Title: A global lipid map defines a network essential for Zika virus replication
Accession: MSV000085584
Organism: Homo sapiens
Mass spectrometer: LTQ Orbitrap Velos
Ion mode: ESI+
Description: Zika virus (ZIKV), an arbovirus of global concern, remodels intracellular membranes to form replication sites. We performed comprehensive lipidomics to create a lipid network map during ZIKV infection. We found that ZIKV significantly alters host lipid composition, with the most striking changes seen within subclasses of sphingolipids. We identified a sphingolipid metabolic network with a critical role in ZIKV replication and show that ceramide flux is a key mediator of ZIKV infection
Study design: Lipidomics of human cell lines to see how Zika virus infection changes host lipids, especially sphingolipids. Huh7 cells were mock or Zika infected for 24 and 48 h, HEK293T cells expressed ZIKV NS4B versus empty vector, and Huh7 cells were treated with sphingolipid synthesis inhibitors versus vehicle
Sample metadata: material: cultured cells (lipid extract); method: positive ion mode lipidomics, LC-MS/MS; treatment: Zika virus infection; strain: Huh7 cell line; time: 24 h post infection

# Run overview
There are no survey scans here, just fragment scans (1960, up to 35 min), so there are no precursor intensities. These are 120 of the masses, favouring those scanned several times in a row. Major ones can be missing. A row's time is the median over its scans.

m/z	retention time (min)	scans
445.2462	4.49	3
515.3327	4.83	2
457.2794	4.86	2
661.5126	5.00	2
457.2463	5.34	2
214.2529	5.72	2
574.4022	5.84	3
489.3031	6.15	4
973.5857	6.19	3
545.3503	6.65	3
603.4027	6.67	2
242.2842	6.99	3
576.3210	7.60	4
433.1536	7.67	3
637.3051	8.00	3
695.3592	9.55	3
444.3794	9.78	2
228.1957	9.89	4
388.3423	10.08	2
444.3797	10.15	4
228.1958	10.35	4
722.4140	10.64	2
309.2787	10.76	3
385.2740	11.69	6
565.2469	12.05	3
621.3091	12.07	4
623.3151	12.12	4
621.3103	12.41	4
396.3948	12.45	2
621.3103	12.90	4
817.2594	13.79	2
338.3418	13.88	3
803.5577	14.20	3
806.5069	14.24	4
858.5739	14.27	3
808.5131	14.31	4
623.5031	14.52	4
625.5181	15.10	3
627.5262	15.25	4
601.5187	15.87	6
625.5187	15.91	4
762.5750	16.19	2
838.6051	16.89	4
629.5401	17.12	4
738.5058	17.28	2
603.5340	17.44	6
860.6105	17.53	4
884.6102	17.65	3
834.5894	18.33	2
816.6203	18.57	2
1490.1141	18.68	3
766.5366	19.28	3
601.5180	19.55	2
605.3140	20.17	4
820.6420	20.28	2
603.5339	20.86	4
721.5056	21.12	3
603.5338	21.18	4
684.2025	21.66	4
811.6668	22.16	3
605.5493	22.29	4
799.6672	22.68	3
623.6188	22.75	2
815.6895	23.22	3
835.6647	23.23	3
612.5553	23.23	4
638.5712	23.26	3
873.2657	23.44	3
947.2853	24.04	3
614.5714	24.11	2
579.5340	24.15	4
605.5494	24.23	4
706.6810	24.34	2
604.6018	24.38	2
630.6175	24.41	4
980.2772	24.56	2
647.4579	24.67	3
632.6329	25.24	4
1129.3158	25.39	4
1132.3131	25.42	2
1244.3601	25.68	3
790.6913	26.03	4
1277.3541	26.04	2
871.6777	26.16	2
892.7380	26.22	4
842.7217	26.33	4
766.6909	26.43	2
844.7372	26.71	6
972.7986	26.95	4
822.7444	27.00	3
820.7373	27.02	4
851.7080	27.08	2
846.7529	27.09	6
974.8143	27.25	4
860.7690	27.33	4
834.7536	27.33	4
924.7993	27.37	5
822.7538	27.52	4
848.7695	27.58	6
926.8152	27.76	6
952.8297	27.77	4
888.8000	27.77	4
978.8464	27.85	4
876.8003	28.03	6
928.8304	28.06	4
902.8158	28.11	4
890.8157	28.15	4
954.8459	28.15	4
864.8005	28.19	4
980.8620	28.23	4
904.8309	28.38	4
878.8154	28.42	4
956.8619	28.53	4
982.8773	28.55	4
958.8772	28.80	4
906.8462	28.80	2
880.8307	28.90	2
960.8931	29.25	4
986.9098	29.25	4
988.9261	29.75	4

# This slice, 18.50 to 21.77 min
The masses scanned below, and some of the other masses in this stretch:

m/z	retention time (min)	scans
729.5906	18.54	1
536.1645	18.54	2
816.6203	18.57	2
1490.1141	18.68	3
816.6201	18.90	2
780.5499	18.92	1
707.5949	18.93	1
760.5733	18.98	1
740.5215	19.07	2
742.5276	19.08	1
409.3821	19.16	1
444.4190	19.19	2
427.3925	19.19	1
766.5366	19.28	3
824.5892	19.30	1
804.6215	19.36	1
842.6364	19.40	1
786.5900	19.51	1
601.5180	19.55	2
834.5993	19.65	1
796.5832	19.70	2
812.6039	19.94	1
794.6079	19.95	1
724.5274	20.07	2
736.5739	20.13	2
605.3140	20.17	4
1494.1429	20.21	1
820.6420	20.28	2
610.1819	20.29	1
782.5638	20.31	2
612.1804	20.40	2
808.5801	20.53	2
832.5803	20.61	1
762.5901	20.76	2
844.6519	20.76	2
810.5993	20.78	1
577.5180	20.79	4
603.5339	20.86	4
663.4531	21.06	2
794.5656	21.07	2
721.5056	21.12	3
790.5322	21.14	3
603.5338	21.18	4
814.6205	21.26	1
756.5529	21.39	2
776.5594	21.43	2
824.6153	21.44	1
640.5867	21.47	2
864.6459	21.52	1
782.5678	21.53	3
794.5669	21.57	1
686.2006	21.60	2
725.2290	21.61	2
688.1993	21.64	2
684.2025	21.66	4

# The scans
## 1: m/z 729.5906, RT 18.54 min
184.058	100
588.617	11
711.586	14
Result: Best ion formula, uncertain: C41H82N2O6P+. A better scan would help confirm this. Some main peaks are unassigned, so the spectrum may be mixed.

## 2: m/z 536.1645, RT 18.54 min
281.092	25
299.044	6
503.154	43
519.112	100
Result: Likely siloxane background ion. A better scan would help confirm this.

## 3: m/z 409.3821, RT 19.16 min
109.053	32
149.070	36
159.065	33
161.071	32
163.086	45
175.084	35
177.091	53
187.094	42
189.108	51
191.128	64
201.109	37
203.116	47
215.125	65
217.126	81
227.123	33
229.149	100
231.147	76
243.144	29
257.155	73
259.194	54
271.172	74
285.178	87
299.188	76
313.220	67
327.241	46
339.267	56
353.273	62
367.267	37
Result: Best ion formula, uncertain: C30H49+. A better scan would help confirm this. Some main peaks are unassigned, so the spectrum may be mixed.

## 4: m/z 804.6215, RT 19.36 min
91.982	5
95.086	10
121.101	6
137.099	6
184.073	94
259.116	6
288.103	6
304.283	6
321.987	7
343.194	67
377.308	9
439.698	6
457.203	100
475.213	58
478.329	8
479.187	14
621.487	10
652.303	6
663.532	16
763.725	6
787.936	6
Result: Low-mass fragments fit 121.101 C9H13+, 95.086 C7H11+.

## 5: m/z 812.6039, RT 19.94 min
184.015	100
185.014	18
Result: Best ion formula, uncertain: C46H85NO8P+. The selected precursor is its M+2 isotope peak.

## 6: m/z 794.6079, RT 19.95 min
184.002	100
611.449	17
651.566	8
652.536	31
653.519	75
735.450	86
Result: Best ion formula, uncertain: C46H85NO7P+. A better scan would help confirm this.

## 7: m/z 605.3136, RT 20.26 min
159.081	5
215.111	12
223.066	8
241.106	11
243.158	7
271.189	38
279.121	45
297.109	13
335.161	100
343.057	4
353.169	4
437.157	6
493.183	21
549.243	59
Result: The ion is C33H51O6P2+. A better scan would help confirm this.

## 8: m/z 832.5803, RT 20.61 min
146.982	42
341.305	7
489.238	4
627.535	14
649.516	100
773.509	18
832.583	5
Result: Tentatively the lipid PC 38:4 (C46H84NO8P, [M+Na]+).
Peaks:
  m/z 146.982 C2H5NaO4P+
  m/z 341.305 C21H41O3+
  m/z 489.238 C25H39NaO6P+
  m/z 773.509 C43H75NaO8P+ loss of C3H9N
  m/z 832.583 precursor

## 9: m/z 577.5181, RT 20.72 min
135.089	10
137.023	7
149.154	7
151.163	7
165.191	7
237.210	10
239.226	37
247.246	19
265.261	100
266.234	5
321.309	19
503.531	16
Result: The ion is C37H69O4+. A better scan would help confirm this.

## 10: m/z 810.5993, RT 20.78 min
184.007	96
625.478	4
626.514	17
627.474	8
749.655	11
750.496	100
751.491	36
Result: Best ion formula, uncertain: C46H85NO8P+. Some main peaks are unassigned, so the spectrum may be mixed.

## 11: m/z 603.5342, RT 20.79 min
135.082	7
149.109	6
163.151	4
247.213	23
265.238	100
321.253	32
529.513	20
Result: The ion is C39H71O4+. A better scan would help confirm this. Some main peaks are unassigned, so the spectrum may be mixed.

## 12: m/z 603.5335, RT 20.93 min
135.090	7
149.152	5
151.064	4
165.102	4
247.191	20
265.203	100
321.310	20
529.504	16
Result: Best ion formula, uncertain: C39H71O4+.

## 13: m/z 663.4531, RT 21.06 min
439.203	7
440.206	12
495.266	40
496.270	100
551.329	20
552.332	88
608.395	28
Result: Likely Tris(2,4-di-tert-butylphenyl)phosphate, CC(C)(C)c1ccc(OP(=O)(Oc2ccc(C(C)(C)C)cc2C(C)(C)C)Oc2ccc(C(C)(C)C)cc2C(C)(C)C)c(C(C)(C)C)c1 (C42H63O4P, [M+H]+).

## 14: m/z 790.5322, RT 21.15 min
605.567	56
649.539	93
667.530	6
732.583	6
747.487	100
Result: Best ion formula, uncertain: C43H78NNaO8P+. A better scan would help confirm this.

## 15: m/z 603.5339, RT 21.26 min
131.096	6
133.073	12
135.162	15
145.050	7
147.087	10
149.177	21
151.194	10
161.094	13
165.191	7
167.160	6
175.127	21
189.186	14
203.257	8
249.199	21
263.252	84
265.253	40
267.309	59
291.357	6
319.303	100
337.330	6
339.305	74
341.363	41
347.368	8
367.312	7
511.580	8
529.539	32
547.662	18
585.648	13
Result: Best ion formula, uncertain: C39H71O4+.

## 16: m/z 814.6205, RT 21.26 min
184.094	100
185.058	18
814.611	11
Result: Best ion formula, uncertain: C46H87NO8P+. The selected precursor is its M+2 isotope peak.

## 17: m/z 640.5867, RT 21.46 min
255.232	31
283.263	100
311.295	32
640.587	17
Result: Best ion formula, uncertain: C39H78NO5+.
Peaks:
  m/z 255.232 C16H31O2+
  m/z 283.263 C18H35O2+
  m/z 311.295 C20H39O2+
  m/z 640.587 precursor

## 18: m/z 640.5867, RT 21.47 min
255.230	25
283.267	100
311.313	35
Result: Best ion formula, uncertain: C39H78NO5+. Some main peaks are unassigned, so the spectrum may be mixed.

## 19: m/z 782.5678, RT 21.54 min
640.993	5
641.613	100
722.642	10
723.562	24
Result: C44H81NO8P+; most likely C44H80NO8P as [M+H]+. No structure assigned.
Peaks:
  m/z 641.613 C43H79NO2+•

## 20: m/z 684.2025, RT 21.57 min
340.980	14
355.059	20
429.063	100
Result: Likely siloxane background ion. A better scan would help confirm this.

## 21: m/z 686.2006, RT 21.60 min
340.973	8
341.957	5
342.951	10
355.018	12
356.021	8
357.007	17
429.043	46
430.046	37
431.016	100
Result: Likely siloxane background ion. A better scan would help confirm this.

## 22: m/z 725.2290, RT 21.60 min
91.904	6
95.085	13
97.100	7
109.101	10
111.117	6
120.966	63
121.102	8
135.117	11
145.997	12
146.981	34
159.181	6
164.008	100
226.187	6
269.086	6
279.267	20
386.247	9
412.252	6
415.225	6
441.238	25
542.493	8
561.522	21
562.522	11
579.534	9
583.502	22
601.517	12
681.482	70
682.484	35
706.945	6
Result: Low-mass fragments fit 135.117 C10H15+, 121.102 C9H13+, 111.117 C8H15+, 109.101 C8H13+, 95.085 C7H11+.

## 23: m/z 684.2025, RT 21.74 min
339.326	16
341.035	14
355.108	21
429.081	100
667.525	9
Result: Likely siloxane background ion. A better scan would help confirm this.

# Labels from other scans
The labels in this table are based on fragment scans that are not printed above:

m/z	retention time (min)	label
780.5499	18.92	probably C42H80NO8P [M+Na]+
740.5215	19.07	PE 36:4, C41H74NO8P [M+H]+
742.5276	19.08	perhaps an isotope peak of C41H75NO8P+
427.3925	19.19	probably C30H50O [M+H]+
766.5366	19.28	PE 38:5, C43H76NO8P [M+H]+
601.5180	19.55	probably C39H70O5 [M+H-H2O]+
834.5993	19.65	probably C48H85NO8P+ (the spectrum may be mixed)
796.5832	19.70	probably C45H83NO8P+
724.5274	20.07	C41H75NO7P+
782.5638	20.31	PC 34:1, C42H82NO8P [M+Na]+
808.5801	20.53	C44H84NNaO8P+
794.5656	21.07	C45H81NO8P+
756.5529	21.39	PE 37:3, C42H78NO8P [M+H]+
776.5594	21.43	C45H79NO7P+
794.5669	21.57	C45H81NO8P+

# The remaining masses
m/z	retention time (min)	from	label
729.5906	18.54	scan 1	tentatively C41H82N2O6P+ (the spectrum may be mixed)
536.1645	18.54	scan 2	probably a siloxane background ion
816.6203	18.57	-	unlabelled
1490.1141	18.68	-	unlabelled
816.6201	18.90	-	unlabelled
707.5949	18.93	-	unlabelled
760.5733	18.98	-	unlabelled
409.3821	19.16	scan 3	tentatively C30H49+ (the spectrum may be mixed)
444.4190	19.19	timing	probably [M+NH4]+ of the molecule that gives 427.3925 (C30H50O)
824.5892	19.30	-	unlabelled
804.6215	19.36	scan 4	unlabelled
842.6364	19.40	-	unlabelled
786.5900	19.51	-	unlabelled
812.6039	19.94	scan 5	perhaps an isotope peak of C46H85NO8P+
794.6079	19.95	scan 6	tentatively C46H85NO7P+
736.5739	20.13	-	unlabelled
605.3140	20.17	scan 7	probably C33H51O6P2+
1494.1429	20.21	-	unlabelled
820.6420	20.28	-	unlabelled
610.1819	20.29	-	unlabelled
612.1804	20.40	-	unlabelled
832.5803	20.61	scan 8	tentatively PC 38:4, C46H84NO8P [M+Na]+
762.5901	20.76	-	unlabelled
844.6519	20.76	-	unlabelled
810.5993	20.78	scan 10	tentatively C46H85NO8P+ (the spectrum may be mixed)
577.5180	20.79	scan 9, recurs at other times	probably C37H69O4+ (perhaps background, or a peak's tail)
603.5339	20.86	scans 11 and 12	probably C39H71O4+ (the spectrum may be mixed)
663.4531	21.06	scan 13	likely Tris(2,4-di-tert-butylphenyl)phosphate, C42H63O4P [M+H]+, usually a lab contaminant
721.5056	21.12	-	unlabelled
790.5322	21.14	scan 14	tentatively C43H78NNaO8P+
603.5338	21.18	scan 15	tentatively C39H71O4+
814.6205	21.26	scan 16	perhaps an isotope peak of C46H87NO8P+
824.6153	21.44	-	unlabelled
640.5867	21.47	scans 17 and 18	tentatively C39H78NO5+
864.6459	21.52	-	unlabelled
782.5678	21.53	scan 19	probably C44H80NO8P [M+H]+
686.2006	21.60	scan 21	probably a siloxane background ion
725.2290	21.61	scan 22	unlabelled
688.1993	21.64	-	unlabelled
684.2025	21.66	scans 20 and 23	probably a siloxane background ion

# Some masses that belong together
- At 19.19 min, 2 masses probably come from one molecule, C30H50O: 427.3925 [M+H]+ and 444.4190 [M+NH4]+.